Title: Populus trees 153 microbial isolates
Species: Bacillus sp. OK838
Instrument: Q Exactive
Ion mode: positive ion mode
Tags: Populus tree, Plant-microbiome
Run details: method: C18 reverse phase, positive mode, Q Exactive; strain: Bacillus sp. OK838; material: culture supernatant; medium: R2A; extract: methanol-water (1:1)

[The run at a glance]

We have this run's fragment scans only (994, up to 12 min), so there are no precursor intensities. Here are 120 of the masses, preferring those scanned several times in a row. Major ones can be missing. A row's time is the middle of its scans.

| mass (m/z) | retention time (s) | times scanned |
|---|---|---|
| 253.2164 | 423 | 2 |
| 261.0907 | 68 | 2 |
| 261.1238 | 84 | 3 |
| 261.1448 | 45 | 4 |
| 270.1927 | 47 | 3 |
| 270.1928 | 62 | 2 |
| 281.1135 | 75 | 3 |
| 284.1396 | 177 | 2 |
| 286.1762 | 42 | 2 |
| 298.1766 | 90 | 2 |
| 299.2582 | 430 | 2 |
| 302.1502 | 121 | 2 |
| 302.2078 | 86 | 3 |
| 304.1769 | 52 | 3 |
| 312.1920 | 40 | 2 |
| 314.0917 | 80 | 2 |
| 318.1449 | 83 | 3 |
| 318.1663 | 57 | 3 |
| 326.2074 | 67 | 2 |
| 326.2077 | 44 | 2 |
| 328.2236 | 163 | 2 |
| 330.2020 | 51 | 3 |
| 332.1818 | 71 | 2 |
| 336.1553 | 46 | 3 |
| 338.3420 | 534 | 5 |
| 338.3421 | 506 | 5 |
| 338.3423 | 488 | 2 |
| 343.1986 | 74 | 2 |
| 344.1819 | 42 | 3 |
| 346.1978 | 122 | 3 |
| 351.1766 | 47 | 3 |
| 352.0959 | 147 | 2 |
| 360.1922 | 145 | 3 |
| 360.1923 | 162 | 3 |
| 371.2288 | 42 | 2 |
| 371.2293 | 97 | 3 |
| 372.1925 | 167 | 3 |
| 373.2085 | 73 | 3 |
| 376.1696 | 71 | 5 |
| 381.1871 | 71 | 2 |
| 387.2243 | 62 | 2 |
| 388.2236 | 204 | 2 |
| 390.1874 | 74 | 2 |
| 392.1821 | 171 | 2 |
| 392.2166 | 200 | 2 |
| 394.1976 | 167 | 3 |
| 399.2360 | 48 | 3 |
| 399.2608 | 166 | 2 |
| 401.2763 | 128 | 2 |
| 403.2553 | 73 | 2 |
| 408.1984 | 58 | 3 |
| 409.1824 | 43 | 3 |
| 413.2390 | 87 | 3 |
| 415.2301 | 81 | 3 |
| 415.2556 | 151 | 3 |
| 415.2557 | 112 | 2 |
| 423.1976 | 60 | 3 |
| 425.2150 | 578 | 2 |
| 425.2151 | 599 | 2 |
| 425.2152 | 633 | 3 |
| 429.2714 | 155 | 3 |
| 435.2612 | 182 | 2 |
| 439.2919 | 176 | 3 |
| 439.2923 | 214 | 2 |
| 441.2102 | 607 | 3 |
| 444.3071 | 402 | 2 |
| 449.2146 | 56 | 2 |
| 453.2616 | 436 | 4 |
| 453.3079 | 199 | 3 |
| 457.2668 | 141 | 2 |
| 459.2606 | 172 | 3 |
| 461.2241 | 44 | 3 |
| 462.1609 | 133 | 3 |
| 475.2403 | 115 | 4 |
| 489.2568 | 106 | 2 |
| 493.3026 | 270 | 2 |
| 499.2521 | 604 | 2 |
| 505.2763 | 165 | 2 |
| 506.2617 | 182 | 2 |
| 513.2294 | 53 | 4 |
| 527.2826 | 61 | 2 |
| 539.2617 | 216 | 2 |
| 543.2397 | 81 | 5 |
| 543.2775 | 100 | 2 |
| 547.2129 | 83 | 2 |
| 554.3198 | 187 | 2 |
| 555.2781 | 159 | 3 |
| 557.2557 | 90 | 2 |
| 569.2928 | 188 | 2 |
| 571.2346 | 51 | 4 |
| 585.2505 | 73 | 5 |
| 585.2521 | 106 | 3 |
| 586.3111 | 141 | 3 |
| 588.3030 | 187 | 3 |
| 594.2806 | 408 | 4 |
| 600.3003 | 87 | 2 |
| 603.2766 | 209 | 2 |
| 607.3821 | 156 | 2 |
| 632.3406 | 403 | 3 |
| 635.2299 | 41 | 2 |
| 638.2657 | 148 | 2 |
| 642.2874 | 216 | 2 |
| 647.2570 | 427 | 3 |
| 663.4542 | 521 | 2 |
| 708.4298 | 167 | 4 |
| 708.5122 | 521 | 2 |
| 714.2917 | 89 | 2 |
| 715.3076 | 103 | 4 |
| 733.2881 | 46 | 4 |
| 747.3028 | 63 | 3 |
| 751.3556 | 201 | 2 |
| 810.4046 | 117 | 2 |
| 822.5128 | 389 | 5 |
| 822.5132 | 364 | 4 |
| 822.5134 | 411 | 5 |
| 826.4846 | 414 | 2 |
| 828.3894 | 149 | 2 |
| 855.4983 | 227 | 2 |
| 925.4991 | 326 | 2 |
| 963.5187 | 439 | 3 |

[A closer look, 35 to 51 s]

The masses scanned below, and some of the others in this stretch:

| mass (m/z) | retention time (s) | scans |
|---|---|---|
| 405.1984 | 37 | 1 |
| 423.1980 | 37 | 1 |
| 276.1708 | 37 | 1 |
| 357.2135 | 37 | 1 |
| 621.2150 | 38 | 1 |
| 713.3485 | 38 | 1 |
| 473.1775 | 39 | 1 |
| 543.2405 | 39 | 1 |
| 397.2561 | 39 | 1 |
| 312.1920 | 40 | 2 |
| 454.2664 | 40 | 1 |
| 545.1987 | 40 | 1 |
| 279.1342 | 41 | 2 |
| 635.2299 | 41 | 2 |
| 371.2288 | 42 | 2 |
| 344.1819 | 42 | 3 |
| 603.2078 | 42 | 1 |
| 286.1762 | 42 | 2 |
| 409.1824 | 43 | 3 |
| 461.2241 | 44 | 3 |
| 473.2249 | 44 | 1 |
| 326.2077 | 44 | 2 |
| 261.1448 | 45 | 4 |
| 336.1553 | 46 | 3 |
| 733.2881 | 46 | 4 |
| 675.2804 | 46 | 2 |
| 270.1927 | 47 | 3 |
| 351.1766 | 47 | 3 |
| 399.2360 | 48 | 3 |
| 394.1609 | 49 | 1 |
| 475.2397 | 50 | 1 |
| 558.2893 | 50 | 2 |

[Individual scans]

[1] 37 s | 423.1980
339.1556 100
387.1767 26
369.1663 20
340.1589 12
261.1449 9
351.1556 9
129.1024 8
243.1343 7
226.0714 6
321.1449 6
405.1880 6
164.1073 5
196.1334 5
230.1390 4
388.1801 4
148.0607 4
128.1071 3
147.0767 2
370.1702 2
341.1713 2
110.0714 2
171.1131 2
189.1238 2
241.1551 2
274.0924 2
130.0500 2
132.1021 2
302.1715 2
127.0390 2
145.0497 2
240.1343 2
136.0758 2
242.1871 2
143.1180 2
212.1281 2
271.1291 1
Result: Tentative composition C17H31N2O10+. A better scan would help confirm this. Estimated probability 0.70.
Annotated peaks:
  m/z 164.1073 C10H14NO+
  m/z 196.1334 C11H18NO2+
  m/z 226.0714 C10H12NO5+
  m/z 230.1390 C11H20NO4+
  m/z 243.1343 C11H19N2O4+
  m/z 261.1449 C11H21N2O5+
  m/z 321.1449 C16H21N2O5+
  m/z 339.1556 C16H23N2O6+
  m/z 351.1556 C17H23N2O6+
  m/z 369.1663 C17H25N2O7+
  m/z 387.1767 C17H27N2O8+
  m/z 405.1880 C17H29N2O9+

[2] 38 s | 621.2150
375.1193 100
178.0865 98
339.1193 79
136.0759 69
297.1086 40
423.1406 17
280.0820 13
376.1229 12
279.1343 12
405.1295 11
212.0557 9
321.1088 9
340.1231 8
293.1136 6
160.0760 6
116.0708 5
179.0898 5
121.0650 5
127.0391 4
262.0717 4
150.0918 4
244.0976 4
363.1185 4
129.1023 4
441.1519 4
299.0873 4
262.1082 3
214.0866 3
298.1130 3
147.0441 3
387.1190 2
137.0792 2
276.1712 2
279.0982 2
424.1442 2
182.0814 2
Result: Precursor loses C12H20O10 to 297.1086. Fragments with one fitting formula: 136.0759 C8H10NO+, 116.0708 C5H10NO2+. Commonly read as 136.0759 (tyrosine immonium), though other structures fit. No formula scored well. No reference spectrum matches.

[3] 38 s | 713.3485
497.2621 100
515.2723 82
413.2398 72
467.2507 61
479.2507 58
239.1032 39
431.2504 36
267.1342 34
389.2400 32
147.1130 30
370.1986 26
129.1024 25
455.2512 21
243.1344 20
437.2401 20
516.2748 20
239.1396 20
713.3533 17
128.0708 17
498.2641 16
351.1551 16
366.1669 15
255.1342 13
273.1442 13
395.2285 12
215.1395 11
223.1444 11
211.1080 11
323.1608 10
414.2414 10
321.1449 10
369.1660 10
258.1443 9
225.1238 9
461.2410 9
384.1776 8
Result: Fragments with one fitting formula: 147.1130 C6H15N2O2+, 128.0708 C6H10NO2+. No formula scored well. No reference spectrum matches.

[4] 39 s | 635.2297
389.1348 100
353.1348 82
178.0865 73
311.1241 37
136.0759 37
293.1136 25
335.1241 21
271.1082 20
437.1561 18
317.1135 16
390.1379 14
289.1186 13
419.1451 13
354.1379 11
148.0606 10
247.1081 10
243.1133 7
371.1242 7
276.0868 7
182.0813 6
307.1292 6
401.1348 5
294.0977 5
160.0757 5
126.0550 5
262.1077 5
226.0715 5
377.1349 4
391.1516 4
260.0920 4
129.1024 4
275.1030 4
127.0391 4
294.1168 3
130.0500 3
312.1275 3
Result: Precursor loses C12H20O10 to 311.1241. Fragments with one fitting formula: 148.0606 C5H10NO4+, 136.0759 C8H10NO+. Commonly read as 136.0759 (tyrosine immonium), though other structures fit. No formula scored well. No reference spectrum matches.

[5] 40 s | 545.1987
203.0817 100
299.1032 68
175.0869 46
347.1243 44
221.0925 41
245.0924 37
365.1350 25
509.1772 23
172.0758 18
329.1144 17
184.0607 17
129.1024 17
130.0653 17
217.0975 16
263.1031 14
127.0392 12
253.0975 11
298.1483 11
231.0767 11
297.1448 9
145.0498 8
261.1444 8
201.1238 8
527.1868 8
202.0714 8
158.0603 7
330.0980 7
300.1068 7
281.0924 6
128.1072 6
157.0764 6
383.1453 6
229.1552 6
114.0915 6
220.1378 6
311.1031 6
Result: Precursor loses 2 H2O to 509.1772, C6H12O6 to 365.1350, C12H20O10 to 221.0925. Fragments with one fitting formula: 157.0764 C10H9N2+, 145.0498 C6H9O4+, 130.0653 C9H8N+, 128.1072 C7H14NO+, 127.0392 C6H7O3+, 114.0915 C6H12NO+. Commonly read as 130.0653 (indole methylene), though other structures fit. Candidate ion formulas, none certain: C24H37N2O8S2+ 0.08. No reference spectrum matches.

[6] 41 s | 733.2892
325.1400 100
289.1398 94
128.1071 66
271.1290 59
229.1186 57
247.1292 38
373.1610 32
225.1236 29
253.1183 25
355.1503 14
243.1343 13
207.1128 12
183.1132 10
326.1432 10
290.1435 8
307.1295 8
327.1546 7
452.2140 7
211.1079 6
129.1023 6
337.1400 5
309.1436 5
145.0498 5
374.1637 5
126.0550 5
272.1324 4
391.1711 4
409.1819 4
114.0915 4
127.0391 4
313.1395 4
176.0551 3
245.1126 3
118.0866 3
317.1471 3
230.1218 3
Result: Fragments with one fitting formula: 145.0498 C6H9O4+, 128.1071 C7H14NO+. Candidate ion formulas, none certain: C28H49N2O20+ 0.21. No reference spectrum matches.

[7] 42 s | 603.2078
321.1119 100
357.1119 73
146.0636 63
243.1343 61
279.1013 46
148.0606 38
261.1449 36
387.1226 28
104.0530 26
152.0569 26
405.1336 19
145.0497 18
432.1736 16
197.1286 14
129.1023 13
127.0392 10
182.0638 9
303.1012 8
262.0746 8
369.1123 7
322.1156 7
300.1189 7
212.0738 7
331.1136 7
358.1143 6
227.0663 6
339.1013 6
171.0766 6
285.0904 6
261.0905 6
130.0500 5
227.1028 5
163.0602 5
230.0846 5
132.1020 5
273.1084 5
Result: Precursor loses C12H20O10 to 279.1013. Fragments with one fitting formula: 171.0766 C7H11N2O3+, 148.0606 C5H10NO4+, 145.0497 C6H9O4+, 130.0500 C5H8NO3+, 127.0392 C6H7O3+. No formula scored well. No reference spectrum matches.

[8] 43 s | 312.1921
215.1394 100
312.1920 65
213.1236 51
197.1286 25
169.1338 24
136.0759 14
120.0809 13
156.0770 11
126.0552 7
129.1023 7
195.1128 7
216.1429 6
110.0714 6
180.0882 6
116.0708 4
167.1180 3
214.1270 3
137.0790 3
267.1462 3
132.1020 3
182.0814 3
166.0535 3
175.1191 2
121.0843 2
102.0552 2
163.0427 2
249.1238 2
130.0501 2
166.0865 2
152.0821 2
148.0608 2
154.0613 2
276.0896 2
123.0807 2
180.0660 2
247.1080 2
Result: [M+H]+ of C15H25N3O4; a weak lead is Pro-Pro-Val, CC(C)C(NC(=O)C1CCCN1C(=O)C1CCCN1)C(=O)O or something close to it. Estimated probability 0.52. Class: Polypeptides.
Chance of each structure for C15H25N3O4 [M+H]+:
  0.38 Pro-Pro-Val, CC(C)C(NC(=O)C1CCCN1C(=O)C1CCCN1)C(=O)O
  0.05 Pro-Val-Pro, CC(C)C(NC(=O)C1CCCN1)C(=O)N1CCCC1C(=O)O
  0.57 none of these
Annotated peaks:
  m/z 110.0714 C5H8N3+
  m/z 116.0708 C5H10NO2+
  m/z 126.0552 C6H8NO2+
  m/z 136.0759 C8H10NO+
  m/z 156.0770 C6H10N3O2+
  m/z 169.1338 C9H17N2O+
  m/z 195.1128 C10H15N2O2+
  m/z 197.1286 C10H17N2O2+
  m/z 213.1236 C10H17N2O3+
  m/z 215.1394 C10H19N2O3+
  m/z 312.1920 C15H26N3O4+ (precursor)

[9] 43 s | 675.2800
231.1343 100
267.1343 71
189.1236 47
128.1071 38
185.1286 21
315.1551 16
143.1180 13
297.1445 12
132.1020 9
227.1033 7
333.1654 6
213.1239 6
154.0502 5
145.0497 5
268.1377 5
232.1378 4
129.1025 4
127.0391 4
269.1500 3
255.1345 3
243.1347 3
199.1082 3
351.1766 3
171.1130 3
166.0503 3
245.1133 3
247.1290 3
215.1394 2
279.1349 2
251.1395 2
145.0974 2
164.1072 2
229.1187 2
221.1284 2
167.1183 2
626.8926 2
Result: Fragments with one fitting formula: 154.0502 C7H8NO3+, 143.1180 C7H15N2O+, 132.1020 C6H14NO2+, 128.1071 C7H14NO+. No formula scored well. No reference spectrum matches.

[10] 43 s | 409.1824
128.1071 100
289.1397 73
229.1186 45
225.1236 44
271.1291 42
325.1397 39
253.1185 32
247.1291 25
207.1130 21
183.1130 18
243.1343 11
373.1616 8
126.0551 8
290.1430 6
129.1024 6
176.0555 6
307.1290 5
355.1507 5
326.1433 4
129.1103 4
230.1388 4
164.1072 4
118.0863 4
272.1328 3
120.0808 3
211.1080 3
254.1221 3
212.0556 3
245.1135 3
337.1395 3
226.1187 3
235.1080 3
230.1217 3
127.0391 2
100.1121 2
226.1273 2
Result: C16H29N2O10+; most likely C16H28N2O10 as [M+H]+. No structure assigned. Estimated probability 0.75.
Annotated peaks:
  m/z 126.0551 C6H8NO2+
  m/z 128.1071 C7H14NO+
  m/z 176.0555 C6H10NO5+
  m/z 183.1130 C9H15N2O2+
  m/z 207.1130 C11H15N2O2+
  m/z 225.1236 C11H17N2O3+
  m/z 229.1186 C10H17N2O4+
  m/z 243.1343 C11H19N2O4+
  m/z 247.1291 C10H19N2O5+
  m/z 271.1291 C12H19N2O5+
  m/z 289.1397 C12H21N2O6+
  m/z 307.1290 C15H19N2O5+
  m/z 325.1397 C15H21N2O6+
  m/z 355.1507 C16H23N2O7+
  m/z 373.1616 C16H25N2O8+

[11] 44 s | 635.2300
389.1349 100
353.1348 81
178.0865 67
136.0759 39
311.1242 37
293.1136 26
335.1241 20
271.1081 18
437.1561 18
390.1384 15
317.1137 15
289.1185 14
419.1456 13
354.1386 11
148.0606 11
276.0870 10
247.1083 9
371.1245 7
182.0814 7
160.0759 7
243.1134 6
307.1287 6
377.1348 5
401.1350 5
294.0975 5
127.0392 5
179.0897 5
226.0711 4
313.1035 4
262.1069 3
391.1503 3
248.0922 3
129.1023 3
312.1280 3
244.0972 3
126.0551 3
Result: Precursor loses C12H20O10 to 311.1242. Fragments with one fitting formula: 148.0606 C5H10NO4+, 136.0759 C8H10NO+. Commonly read as 136.0759 (tyrosine immonium), though other structures fit. No formula scored well. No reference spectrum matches.

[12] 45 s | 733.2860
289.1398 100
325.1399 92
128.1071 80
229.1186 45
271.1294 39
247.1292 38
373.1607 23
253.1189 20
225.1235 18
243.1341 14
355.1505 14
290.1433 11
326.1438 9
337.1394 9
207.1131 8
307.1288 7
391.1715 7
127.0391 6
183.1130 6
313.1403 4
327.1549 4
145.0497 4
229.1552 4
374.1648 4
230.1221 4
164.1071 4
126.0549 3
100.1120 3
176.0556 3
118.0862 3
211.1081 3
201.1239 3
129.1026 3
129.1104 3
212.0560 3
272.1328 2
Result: Fragments with one fitting formula: 128.1071 C7H14NO+, 127.0391 C6H7O3+. Candidate ion formulas, none certain: C28H49N2O20+ 0.45. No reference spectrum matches.

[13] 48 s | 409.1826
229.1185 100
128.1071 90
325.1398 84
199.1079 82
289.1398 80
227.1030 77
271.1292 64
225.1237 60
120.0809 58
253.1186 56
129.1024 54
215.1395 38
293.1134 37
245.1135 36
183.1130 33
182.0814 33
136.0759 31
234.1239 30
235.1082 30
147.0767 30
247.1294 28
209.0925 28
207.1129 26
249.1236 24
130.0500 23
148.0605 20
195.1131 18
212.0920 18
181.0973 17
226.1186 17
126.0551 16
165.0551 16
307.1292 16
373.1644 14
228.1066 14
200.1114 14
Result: C16H29N2O10+; most likely C16H28N2O10 as [M+H]+. No structure assigned. A better scan would help confirm this. Estimated probability 0.77.
Annotated peaks:
  m/z 126.0551 C6H8NO2+
  m/z 128.1071 C7H14NO+
  m/z 130.0500 C5H8NO3+
  m/z 136.0759 C8H10NO+
  m/z 147.0767 C5H11N2O3+
  m/z 148.0605 C5H10NO4+
  m/z 165.0551 C9H9O3+
  m/z 181.0973 C9H13N2O2+
  m/z 182.0814 C9H12NO3+
  m/z 183.1130 C9H15N2O2+
  m/z 195.1131 C10H15N2O2+
  m/z 199.1079 C9H15N2O3+
  m/z 207.1129 C11H15N2O2+
  m/z 209.0925 C10H13N2O3+
  m/z 212.0920 C10H14NO4+
  m/z 215.1395 C10H19N2O3+
  m/z 225.1237 C11H17N2O3+
  m/z 227.1030 C10H15N2O4+
  m/z 229.1185 C10H17N2O4+
  m/z 245.1135 C10H17N2O5+
  m/z 247.1294 C10H19N2O5+
  m/z 249.1236 C13H17N2O3+
  m/z 271.1292 C12H19N2O5+
  m/z 289.1398 C12H21N2O6+
  m/z 293.1134 C14H17N2O5+
  m/z 307.1292 C15H19N2O5+
  m/z 325.1398 C15H21N2O6+

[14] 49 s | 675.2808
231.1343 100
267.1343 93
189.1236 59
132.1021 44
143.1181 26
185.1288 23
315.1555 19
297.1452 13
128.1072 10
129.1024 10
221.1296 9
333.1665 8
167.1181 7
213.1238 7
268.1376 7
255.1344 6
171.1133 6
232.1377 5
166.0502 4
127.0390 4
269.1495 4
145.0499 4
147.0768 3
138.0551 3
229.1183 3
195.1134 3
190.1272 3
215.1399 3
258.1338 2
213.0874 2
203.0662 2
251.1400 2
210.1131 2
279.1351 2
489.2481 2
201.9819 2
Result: Fragments with one fitting formula: 171.1133 C8H15N2O2+, 167.1181 C9H15N2O+, 143.1181 C7H15N2O+, 132.1021 C6H14NO2+, 128.1072 C7H14NO+. No formula scored well. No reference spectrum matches.

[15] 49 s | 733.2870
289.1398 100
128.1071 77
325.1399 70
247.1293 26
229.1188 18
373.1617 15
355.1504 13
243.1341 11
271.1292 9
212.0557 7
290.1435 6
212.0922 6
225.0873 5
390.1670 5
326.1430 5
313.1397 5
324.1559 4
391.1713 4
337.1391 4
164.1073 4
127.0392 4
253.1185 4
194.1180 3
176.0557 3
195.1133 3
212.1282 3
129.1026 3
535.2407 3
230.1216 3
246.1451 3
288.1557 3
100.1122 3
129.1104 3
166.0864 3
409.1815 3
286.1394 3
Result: Candidate ion formulas, none certain: C28H49N2O20+ 0.83. If C28H49N2O20+: peaks explained: 391.1713 C16H27N2O9+, 373.1617 C16H25N2O8+, 355.1504 C16H23N2O7+, 337.1391 C16H21N2O6+, 325.1399 C15H21N2O6+, 313.1397 C14H21N2O6+, 289.1398 C12H21N2O6+, 271.1292 C12H19N2O5+, 247.1293 C10H19N2O5+, 243.1341 C11H19N2O4+, 229.1188 C10H17N2O4+, 225.0873 C10H13N2O4+, 212.0922 C10H14NO4+, 212.0557 C9H10NO5+, 128.1071 C7H14NO+. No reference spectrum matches.

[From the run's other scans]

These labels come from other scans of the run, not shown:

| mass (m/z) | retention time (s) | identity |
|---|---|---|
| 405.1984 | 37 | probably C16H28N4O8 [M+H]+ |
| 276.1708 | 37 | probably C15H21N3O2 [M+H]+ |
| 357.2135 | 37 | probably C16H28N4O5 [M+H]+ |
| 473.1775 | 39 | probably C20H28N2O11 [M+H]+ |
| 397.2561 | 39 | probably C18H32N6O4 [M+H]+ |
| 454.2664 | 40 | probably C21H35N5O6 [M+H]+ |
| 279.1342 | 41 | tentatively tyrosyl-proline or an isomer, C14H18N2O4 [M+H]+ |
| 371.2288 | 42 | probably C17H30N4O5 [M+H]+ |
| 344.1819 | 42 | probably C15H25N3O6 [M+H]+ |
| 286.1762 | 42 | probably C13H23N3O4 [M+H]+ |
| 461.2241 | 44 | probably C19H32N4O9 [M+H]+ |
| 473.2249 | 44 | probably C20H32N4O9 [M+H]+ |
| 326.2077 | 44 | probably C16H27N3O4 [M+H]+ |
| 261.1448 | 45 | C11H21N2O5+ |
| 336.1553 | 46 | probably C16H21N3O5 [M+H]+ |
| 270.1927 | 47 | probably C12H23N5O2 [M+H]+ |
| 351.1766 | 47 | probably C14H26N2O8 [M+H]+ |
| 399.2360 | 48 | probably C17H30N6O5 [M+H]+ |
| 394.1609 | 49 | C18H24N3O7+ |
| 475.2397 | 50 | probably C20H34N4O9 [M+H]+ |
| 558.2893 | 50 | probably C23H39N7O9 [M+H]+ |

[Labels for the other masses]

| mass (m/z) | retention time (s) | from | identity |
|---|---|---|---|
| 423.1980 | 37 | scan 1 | tentatively C17H31N2O10+ |
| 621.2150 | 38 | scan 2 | not assigned |
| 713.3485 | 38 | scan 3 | not assigned |
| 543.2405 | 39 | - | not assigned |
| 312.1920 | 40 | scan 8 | tentatively Pro-Pro-Val or an isomer, C15H25N3O4 [M+H]+ |
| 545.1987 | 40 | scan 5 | not assigned |
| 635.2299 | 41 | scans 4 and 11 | not assigned |
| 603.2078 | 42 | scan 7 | not assigned |
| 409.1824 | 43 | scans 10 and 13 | probably C16H28N2O10 [M+H]+ |
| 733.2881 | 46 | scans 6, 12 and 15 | not assigned |
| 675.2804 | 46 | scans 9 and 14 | not assigned |